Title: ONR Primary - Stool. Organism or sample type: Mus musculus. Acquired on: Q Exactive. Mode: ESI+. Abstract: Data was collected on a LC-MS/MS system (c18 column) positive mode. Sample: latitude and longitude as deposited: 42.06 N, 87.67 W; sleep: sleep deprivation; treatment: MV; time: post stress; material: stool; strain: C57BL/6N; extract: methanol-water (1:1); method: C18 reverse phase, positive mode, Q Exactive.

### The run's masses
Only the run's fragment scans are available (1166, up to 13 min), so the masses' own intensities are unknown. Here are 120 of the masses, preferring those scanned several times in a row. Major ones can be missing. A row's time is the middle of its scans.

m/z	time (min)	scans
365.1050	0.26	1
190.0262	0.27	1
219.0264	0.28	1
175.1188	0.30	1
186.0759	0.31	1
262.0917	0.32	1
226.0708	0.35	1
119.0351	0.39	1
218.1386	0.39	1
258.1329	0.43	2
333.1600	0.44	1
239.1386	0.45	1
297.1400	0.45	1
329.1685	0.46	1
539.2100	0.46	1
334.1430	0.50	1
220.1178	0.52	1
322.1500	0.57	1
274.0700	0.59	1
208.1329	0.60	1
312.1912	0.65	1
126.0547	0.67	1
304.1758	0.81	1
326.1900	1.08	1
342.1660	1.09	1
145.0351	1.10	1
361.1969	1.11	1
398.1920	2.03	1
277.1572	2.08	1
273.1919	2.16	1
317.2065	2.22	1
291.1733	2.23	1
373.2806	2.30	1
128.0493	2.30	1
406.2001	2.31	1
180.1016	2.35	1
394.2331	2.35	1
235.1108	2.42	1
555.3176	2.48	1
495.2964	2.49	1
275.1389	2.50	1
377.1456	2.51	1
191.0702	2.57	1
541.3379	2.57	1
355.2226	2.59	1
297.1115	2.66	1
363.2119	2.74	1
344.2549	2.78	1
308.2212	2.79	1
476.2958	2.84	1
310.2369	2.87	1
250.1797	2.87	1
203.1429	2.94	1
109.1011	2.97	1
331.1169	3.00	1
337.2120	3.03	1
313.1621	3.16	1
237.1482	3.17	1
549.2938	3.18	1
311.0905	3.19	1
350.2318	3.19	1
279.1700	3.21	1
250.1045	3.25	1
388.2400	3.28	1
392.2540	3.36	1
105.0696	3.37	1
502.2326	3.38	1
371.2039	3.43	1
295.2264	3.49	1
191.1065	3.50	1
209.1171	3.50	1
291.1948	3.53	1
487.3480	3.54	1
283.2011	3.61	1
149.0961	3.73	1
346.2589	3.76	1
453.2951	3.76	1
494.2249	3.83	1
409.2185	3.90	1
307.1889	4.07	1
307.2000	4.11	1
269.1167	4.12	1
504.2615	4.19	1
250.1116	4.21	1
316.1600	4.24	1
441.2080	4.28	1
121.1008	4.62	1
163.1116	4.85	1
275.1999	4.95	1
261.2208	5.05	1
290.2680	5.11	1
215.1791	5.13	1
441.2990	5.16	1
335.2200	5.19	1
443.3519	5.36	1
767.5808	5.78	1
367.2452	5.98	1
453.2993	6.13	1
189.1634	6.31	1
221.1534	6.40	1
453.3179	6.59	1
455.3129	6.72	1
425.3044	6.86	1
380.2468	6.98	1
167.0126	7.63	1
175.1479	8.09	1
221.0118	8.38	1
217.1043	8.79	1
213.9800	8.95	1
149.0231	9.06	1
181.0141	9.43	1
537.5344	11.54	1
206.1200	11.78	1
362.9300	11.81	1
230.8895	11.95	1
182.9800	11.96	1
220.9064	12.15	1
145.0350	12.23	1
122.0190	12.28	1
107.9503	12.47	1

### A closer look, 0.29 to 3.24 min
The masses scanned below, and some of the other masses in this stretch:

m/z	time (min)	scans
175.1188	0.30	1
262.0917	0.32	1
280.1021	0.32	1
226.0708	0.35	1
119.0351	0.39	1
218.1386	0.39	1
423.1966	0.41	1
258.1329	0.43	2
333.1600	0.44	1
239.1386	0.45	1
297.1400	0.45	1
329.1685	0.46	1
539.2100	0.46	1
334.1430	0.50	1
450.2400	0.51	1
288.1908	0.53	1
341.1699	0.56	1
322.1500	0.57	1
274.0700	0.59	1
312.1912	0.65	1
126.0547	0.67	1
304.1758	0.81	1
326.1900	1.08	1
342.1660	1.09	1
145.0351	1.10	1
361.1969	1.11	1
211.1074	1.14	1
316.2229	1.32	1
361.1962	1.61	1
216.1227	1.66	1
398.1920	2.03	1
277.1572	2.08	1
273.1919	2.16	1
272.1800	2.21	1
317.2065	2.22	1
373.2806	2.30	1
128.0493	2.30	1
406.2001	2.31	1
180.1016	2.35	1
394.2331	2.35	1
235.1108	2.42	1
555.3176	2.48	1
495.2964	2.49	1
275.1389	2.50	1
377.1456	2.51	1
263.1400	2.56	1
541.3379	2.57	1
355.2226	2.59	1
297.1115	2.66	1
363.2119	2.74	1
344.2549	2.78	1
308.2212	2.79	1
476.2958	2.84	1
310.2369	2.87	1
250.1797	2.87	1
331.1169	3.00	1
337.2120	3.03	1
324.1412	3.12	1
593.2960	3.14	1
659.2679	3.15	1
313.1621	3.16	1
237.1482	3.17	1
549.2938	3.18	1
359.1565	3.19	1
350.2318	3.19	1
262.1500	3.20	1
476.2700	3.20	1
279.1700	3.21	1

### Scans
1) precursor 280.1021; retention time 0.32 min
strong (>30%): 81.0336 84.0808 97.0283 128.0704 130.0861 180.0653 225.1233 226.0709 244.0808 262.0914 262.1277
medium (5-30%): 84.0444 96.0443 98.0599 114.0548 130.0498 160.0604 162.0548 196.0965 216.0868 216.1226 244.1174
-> C10H18NO8+; most likely C10H17NO8 as [M+H]+. No structure assigned.
Peak assignments: 81.0336: C5H5O+; 84.0444: C4H6NO+; 84.0808: C5H10N+; 96.0443: C5H6NO+; 97.0283: C5H5O2+; 98.0599: C5H8NO+; 114.0548: C5H8NO2+; 128.0704: C6H10NO2+; 130.0498: C5H8NO3+; 130.0861: C6H12NO2+; 160.0604: C6H10NO4+; 162.0548: C9H8NO2+; 180.0653: C9H10NO3+; 216.0868: C9H14NO5+ (loss of CH2O2 + H2O); 226.0709: C10H12NO5+ (loss of 3 H2O); 244.0808: C10H14NO6+ (loss of 2 H2O); 262.0914: C10H16NO7+ (loss of H2O)

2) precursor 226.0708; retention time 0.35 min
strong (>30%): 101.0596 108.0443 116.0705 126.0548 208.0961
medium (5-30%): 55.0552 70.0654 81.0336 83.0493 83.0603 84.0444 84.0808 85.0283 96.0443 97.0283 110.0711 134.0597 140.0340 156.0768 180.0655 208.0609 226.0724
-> Ion formula C10H12NO5+; adduct and structure open.
Peak assignments: 70.0654: C4H8N+; 81.0336: C5H5O+; 83.0493: C5H7O+; 84.0444: C4H6NO+; 85.0283: C4H5O2+; 96.0443: C5H6NO+; 97.0283: C5H5O2+; 101.0596: C5H9O2+; 108.0443: C6H6NO+; 126.0548: C6H8NO2+; 134.0597: C8H8NO+ (loss of C2H4O4); 140.0340: C6H6NO3+ (loss of C4H6O2); 180.0655: C9H10NO3+ (loss of CH2O2); 208.0609: C10H10NO4+ (loss of H2O); 226.0724: precursor

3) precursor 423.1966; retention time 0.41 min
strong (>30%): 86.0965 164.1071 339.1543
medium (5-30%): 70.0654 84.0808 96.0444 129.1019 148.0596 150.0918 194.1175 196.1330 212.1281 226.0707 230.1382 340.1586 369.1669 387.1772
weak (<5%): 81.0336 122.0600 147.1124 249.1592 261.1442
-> C17H31N2O10+; most likely C17H30N2O10 as [M+H]+. No structure assigned. Likely class: Carboxylic acids and derivatives.
Peak assignments: 70.0654: C4H8N+; 81.0336: C5H5O+; 84.0808: C5H10N+; 86.0965: C5H12N+; 96.0444: C5H6NO+; 122.0600: C7H8NO+; 129.1019: C6H13N2O+; 147.1124: C6H15N2O2+; 148.0596: C5H10NO4+; 150.0918: C9H12NO+; 164.1071: C10H14NO+; 194.1175: C11H16NO2+; 196.1330: C11H18NO2+; 212.1281: C11H18NO3+; 226.0707: C10H12NO5+; 230.1382: C11H20NO4+; 249.1592: C14H21N2O2+; 261.1442: C11H21N2O5+; 339.1543: C16H23N2O6+; 369.1669: C17H25N2O7+ (loss of 3 H2O); 387.1772: C17H27N2O8+ (loss of 2 H2O)
Possible structures for C17H30N2O10 [M+H]+ (probability): N-Fructosyl isoleucylglutamate, CCC(C)C(NCC1(O)OCC(O)C(O)C1O)C(=O)NC(CCC(=O)O)C(=O)O (0.14); CC(C)CC(NCC(=O)C(O)C(O)C(O)CO)C(=O)NC(CCC(=O)O)C(=O)O (in silico) (0.10); other (0.76)

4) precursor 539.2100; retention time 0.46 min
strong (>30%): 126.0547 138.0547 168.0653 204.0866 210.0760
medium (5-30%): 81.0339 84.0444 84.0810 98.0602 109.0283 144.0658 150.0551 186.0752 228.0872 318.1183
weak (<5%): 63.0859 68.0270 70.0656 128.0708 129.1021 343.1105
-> Putatively (NAG)(DAM)-None (C21H34N2O14, [M+H]+): CC(=O)NC1C(OC2C(COC(C)=O)OC(O)C(NC(C)=O)C2OC(C)C(=O)O)OC(CO)C(O)C1O Regioisomers cannot be ruled out by MS2. Compound class: Organic oxygen compounds > Organooxygen compounds.
Peak assignments: 84.0444: C4H6NO+; 109.0283: C6H5O2+; 126.0547: C6H8NO2+; 138.0547: C7H8NO2+; 144.0658: C6H10NO3+; 150.0551: C8H8NO2+; 168.0653: C8H10NO3+; 186.0752: C8H12NO4+; 204.0866: C8H14NO5+ HexNAc oxonium; 210.0760: C10H12NO4+

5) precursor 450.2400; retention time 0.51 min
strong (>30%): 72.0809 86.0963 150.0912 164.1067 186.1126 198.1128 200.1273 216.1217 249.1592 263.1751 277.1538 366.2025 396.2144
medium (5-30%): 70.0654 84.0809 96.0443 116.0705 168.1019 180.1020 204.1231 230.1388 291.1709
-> Small ions: 150.0912 C9H12NO+, 116.0705 C5H10NO2+, 96.0443 C5H6NO+, 86.0963 C5H12N+, 84.0809 C5H10N+, 72.0809 C4H10N+, 70.0654 C4H8N+. No formula scored well. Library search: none.

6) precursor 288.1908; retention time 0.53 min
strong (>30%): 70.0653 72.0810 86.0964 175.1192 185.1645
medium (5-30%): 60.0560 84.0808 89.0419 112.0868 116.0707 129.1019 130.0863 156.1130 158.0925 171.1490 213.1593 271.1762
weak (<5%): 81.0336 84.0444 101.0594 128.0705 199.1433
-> C13H26N3O4+; most likely C13H25N3O4 as [M+H]+. No structure assigned. Likely class: Polypeptides.
Peak assignments: 70.0653: C4H8N+; 72.0810: C4H10N+; 84.0808: C5H10N+; 86.0964: C5H12N+; 112.0868: C5H10N3+; 116.0707: C5H10NO2+; 129.1019: C6H13N2O+; 130.0863: C6H12NO2+; 156.1130: C7H14N3O+; 158.0925: C6H12N3O2+; 171.1490: C9H19N2O+; 185.1645: C10H21N2O+; 213.1593: C11H21N2O2+ (loss of C2H5NO2)
Possible structures for C13H25N3O4 [M+H]+ (probability): Ile-Val-Gly, CCC(C)C(N)C(=O)NC(C(=O)NCC(=O)O)C(C)C (0.43); Val-Ile-Gly, CCC(C)C(NC(=O)C(N)C(C)C)C(=O)NCC(=O)O (0.04); other (0.53)

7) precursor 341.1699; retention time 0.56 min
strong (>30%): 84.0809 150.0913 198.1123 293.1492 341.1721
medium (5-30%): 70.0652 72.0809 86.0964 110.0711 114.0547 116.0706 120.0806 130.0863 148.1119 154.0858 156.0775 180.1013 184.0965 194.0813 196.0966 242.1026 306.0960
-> Ion formula C16H25N2O6+; adduct and structure open.
Peak assignments: 70.0652: C4H8N+; 72.0809: C4H10N+; 84.0809: C5H10N+; 86.0964: C5H12N+; 114.0547: C5H8NO2+; 116.0706: C5H10NO2+; 120.0806: C8H10N+; 130.0863: C6H12NO2+; 148.1119: C10H14N+; 150.0913: C9H12NO+; 154.0858: C8H12NO2+; 180.1013: C10H14NO2+; 184.0965: C9H14NO3+; 194.0813: C10H12NO3+; 196.0966: C10H14NO3+; 198.1123: C10H16NO3+; 242.1026: C11H16NO5+ (loss of C5H9NO); 293.1492: C15H21N2O4+ (loss of CH4O2); 341.1721: precursor

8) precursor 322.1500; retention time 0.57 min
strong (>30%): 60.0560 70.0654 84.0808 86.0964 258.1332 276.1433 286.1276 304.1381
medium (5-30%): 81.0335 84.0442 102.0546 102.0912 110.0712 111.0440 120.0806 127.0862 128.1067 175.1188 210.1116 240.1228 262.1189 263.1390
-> C13H24NO8+; most likely C13H23NO8 as [M+H]+. No structure assigned.
Peak assignments: 70.0654: C4H8N+; 81.0335: C5H5O+; 84.0442: C4H6NO+; 84.0808: C5H10N+; 86.0964: C5H12N+; 102.0546: C4H8NO2+; 102.0912: C5H12NO+; 111.0440: C6H7O2+; 120.0806: C8H10N+; 128.1067: C7H14NO+; 210.1116: C11H16NO3+; 240.1228: C12H18NO4+; 258.1332: C12H20NO5+ (loss of CH2O2 + H2O); 276.1433: C12H22NO6+ (loss of CH2O2); 286.1276: C13H20NO6+ (loss of 2 H2O); 304.1381: C13H22NO7+ (loss of H2O)

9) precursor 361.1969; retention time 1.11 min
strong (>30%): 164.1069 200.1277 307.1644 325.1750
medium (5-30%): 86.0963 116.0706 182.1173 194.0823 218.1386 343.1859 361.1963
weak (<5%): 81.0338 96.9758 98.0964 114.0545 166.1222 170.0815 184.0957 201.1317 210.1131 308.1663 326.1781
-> C16H29N2O7+; most likely C16H28N2O7 as [M+H]+. No structure assigned. Likely class: Carboxylic acids and derivatives.
Peak assignments: 86.0963: C5H12N+; 116.0706: C5H10NO2+; 164.1069: C10H14NO+; 166.1222: C10H16NO+; 170.0815: C8H12NO3+; 182.1173: C10H16NO2+; 200.1277: C10H18NO3+; 218.1386: C10H20NO4+; 307.1644: C16H23N2O4+ (loss of 3 H2O); 325.1750: C16H25N2O5+ (loss of 2 H2O); 343.1859: C16H27N2O6+ (loss of H2O); 361.1963: precursor

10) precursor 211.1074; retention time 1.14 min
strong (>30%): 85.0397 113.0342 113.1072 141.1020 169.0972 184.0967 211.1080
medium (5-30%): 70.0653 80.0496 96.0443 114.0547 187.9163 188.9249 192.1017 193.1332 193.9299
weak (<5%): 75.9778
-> Ion formula C10H15N2O3+; adduct and structure open.
Peak assignments: 70.0653: C4H8N+; 80.0496: C5H6N+; 85.0397: C3H5N2O+; 96.0443: C5H6NO+; 113.0342: C4H5N2O2+ (loss of C6H10O); 113.1072: C6H13N2+ (loss of C4H2O3); 114.0547: C5H8NO2+ (loss of C5H7NO); 141.1020: C7H13N2O+ (loss of C3H2O2); 169.0972: C8H13N2O2+ (loss of C2H2O); 184.0967: C9H14NO3+ (loss of HCN); 211.1080: precursor

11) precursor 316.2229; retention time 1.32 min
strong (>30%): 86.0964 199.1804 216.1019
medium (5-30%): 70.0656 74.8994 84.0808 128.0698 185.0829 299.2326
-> C15H30N3O4+; most likely C15H29N3O4 as [M+H]+. No structure assigned. Likely class: Polypeptides.
Peak assignments: 70.0656: C4H8N+; 84.0808: C5H10N+; 86.0964: C5H12N+; 128.0698: C6H10NO2+; 199.1804: C11H23N2O+
Possible structures for C15H29N3O4 [M+H]+ (probability): Ile-Ile-Ala, CCC(C)C(N)C(=O)NC(C(=O)NC(C)C(=O)O)C(C)CC (0.08); Leu-Leu-Ala, CC(C)CC(N)C(=O)NC(CC(C)C)C(=O)NC(C)C(=O)O (0.06); Ile-Leu-Ala, CCC(C)C(N)C(=O)NC(CC(C)C)C(=O)NC(C)C(=O)O (0.06); Leu-Ile-Ala, CCC(C)C(NC(=O)C(N)CC(C)C)C(=O)NC(C)C(=O)O (0.05); other (0.75)

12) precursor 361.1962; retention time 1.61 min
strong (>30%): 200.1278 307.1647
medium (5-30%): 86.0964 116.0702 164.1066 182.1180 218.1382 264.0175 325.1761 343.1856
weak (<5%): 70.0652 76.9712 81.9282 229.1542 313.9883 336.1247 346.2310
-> C16H29N2O7+; most likely C16H28N2O7 as [M+H]+. No structure assigned. Likely class: Carboxylic acids and derivatives.
Peak assignments: 86.0964: C5H12N+; 116.0702: C5H10NO2+; 164.1066: C10H14NO+; 182.1180: C10H16NO2+; 200.1278: C10H18NO3+; 218.1382: C10H20NO4+; 229.1542: C11H21N2O3+; 307.1647: C16H23N2O4+ (loss of 3 H2O); 325.1761: C16H25N2O5+ (loss of 2 H2O); 343.1856: C16H27N2O6+ (loss of H2O)

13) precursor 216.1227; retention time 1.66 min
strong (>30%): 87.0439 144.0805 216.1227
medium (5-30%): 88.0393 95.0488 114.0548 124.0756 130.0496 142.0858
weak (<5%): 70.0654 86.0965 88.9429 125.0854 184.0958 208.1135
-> Ion formula C10H18NO4+; adduct and structure open. Likely class: Carboxylic acids and derivatives.
Peak assignments: 70.0654: C4H8N+; 86.0965: C5H12N+; 87.0439: C4H7O2+; 88.0393: C3H6NO2+; 95.0488: C6H7O+; 114.0548: C5H8NO2+; 124.0756: C7H10NO+ (loss of C3H8O3); 130.0496: C5H8NO3+ (loss of C5H10O); 142.0858: C7H12NO2+ (loss of C3H6O2); 144.0805: C10H10N+; 184.0958: C9H14NO3+ (loss of CH4O); 216.1227: precursor

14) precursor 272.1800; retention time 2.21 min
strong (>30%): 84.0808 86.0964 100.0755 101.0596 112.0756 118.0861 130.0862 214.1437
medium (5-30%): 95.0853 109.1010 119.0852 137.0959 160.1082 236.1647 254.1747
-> Small ions: 137.0959 C9H13O+, 112.0756 C6H10NO+, 109.1010 C8H13+, 100.0755 C5H10NO+, 95.0853 C7H11+, 86.0964 C5H12N+, 84.0808 C5H10N+. No formula scored well. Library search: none.

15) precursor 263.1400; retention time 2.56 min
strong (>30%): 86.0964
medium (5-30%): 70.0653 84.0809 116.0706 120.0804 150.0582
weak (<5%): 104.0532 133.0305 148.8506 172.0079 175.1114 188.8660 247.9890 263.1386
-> C11H23N2O3S+; most likely C11H22N2O3S as [M+H]+. No structure assigned. Likely class: Carboxylic acids and derivatives.
Peak assignments: 70.0653: C4H8N+; 84.0809: C5H10N+; 86.0964: C5H12N+; 116.0706: C5H10NO2+; 120.0804: C8H10N+; 150.0582: C5H12NO2S+
Possible structures for C11H22N2O3S [M+H]+ (probability): Leu-met, CSCCC(NC(=O)C(N)CC(C)C)C(=O)O (0.17); H-Ile-Met-OH, CCC(C)C(N)C(=O)NC(CCSC)C(=O)O (0.07); other (0.76)

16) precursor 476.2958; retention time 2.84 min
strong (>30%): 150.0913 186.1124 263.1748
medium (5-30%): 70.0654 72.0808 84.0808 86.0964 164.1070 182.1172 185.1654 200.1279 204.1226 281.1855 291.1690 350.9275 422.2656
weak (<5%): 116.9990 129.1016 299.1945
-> Mass differences fit 3 H2O to 422.2656. Small ions: 164.1070 C10H14NO+, 150.0913 C9H12NO+, 86.0964 C5H12N+, 84.0808 C5H10N+, 72.0808 C4H10N+, 70.0654 C4H8N+. No formula scored well. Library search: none.

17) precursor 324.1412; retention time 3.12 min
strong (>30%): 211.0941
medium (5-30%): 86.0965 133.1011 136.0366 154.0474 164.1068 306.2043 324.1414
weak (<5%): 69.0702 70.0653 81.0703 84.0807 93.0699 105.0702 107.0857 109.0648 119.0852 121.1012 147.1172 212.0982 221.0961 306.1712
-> Tentative composition C14H23NNaO6+.
Peak assignments: 69.0702: C5H9+; 86.0965: C5H12N+; 107.0857: C8H11+; 133.1011: C10H13+; 136.0366: C5H7NNaO2+; 147.1172: C11H15+; 154.0474: C5H9NNaO3+; 164.1068: C10H14NO+; 211.0941: C9H16NaO4+; 324.1414: precursor

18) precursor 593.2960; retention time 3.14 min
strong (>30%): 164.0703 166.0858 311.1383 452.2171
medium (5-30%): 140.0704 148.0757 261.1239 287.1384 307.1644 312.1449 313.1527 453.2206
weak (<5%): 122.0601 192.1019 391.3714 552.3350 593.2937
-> C32H41N4O7+; most likely C32H40N4O7 as [M+H]+. No structure assigned. Likely class: Tetrapyrroles and derivatives.
Peak assignments: 140.0704: C7H10NO2+; 148.0757: C9H10NO+; 164.0703: C9H10NO2+; 166.0858: C9H12NO2+; 261.1239: C14H17N2O3+; 287.1384: C16H19N2O3+; 307.1644: C16H23N2O4+; 311.1383: C18H19N2O3+; 312.1449: C15H22NO6+; 313.1527: C15H23NO6+•; 452.2171: C25H30N3O5+; 593.2937: precursor

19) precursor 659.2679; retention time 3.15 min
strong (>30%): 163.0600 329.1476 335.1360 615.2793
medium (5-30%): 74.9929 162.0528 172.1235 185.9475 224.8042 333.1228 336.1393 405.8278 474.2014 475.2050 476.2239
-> Tentative composition C33H40N4NaO9+.
Peak assignments: 162.0528: C7H9NNaO2+; 163.0600: C6H11O5+; 329.1476: C16H22N2NaO4+; 333.1228: C20H17N2O3+; 615.2793: C32H40N4NaO7+ (loss of CO2)

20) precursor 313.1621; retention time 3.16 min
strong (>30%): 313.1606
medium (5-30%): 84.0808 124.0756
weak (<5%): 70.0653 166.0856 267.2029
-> Small ions: 124.0756 C7H10NO+, 84.0808 C5H10N+, 70.0653 C4H8N+. No formula scored well. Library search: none.

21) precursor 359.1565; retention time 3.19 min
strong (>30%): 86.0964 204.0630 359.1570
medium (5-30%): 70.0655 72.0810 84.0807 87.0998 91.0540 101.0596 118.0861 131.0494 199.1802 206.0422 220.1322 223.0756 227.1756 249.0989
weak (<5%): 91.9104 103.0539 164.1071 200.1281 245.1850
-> Tentative composition C17H24N2NaO5+.
Peak assignments: 70.0655: C4H8N+; 72.0810: C4H10N+; 84.0807: C5H10N+; 86.0964: C5H12N+; 91.0540: C7H7+; 101.0596: C5H9O2+; 103.0539: C8H7+; 118.0861: C5H12NO2+; 131.0494: C9H7O+; 164.1071: C10H14NO+; 200.1281: C10H18NO3+; 204.0630: C9H11NNaO3+; 206.0422: C8H9NNaO4+; 220.1322: C13H18NO2+; 223.0756: C15H11O2+; 359.1570: precursor

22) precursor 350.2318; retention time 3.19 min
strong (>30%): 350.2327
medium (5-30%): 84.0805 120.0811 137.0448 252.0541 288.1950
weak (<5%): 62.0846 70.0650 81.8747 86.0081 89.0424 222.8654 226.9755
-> Tentative composition C20H32NO4+.

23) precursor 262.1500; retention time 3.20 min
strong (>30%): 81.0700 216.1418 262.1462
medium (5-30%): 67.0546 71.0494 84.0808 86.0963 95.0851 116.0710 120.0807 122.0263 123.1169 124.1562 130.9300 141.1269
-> No formula scored well. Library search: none.

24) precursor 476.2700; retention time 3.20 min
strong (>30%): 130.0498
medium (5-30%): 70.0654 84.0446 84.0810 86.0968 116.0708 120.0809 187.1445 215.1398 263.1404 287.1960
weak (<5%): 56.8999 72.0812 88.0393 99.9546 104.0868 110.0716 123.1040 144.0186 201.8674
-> Small ions: 130.0498 C5H8NO3+, 120.0809 C8H10N+, 116.0708 C5H10NO2+, 86.0968 C5H12N+, 84.0810 C5H10N+, 84.0446 C4H6NO+, 70.0654 C4H8N+. No formula scored well. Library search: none.

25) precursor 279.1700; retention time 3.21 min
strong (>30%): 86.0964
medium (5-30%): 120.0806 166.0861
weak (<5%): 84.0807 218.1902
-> Tentatively H-Ile-Phe, CCC(C)C(N)C(=O)NC(Cc1ccccc1)C(=O)O or a related isomer (C15H22N2O3, [M+H]+). Likely class: Carboxylic acids and derivatives.
Peak assignments: 84.0807: C5H10N+; 86.0964: C5H12N+; 120.0806: C8H10N+; 166.0861: C9H12NO2+
Possible structures for C15H22N2O3 [M+H]+ (probability): H-Ile-Phe, CCC(C)C(N)C(=O)NC(Cc1ccccc1)C(=O)O (0.15); H-Leu-Phe-OH, CC(C)CC(N)C(=O)NC(Cc1ccccc1)C(=O)O (0.04); other (0.81)

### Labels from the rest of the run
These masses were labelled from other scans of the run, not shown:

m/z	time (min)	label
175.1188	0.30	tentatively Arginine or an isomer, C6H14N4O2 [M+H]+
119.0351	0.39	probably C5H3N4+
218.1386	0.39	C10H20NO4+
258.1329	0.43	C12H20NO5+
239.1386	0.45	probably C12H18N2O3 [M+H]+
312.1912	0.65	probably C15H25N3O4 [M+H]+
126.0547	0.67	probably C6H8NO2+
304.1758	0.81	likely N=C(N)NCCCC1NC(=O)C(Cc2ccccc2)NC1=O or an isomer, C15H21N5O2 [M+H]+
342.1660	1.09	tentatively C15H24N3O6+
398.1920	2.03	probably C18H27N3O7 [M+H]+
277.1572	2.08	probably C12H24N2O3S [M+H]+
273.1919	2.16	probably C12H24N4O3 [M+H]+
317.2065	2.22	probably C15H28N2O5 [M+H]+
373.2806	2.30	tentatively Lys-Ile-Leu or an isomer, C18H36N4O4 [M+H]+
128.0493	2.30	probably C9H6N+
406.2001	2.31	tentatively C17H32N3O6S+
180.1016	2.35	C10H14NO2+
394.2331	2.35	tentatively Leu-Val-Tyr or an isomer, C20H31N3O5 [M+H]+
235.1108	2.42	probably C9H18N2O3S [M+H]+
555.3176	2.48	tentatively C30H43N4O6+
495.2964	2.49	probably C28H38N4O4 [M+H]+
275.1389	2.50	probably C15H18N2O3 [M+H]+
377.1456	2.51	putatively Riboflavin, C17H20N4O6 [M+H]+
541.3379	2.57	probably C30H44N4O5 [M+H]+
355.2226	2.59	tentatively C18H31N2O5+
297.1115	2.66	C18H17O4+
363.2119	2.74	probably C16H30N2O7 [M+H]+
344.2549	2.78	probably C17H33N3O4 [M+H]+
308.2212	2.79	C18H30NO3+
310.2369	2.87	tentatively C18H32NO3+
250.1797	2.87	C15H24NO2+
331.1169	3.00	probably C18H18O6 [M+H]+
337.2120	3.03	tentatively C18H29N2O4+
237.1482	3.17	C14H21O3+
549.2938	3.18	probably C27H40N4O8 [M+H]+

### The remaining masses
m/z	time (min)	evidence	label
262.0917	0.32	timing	probably [M+H-H2O]+ of the molecule that gives 280.1021 (C10H17NO8)
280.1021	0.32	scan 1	probably C10H17NO8 [M+H]+
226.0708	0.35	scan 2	C10H12NO5+
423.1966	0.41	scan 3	probably C17H30N2O10 [M+H]+
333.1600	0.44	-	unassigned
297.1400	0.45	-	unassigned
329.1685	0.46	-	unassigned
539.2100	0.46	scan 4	putatively (NAG)(DAM)-None, C21H34N2O14 [M+H]+
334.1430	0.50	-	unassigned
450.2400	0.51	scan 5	unassigned
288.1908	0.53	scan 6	probably C13H25N3O4 [M+H]+
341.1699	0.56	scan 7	C16H25N2O6+
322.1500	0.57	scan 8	probably C13H23NO8 [M+H]+
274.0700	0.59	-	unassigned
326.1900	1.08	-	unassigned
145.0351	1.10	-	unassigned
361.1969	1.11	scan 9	probably C16H28N2O7 [M+H]+
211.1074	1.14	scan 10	C10H15N2O3+
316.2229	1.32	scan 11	probably C15H29N3O4 [M+H]+
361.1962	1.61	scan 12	probably C16H28N2O7 [M+H]+
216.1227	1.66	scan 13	C10H18NO4+
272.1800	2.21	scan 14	unassigned
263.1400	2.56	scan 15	probably C11H22N2O3S [M+H]+
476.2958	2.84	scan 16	unassigned
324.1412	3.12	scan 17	tentatively C14H23NNaO6+
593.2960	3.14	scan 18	probably C32H40N4O7 [M+H]+
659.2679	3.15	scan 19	tentatively C33H40N4NaO9+
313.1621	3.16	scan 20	unassigned
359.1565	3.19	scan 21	tentatively C17H24N2NaO5+
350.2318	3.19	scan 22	tentatively C20H32NO4+
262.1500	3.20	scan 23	unassigned
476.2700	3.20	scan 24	unassigned
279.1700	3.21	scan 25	tentatively H-Ile-Phe or an isomer, C15H22N2O3 [M+H]+

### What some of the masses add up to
- At 0.32 min, 2 masses probably come from one molecule, C10H17NO8: 280.1021 [M+H]+ and 262.0917 [M+H-H2O]+.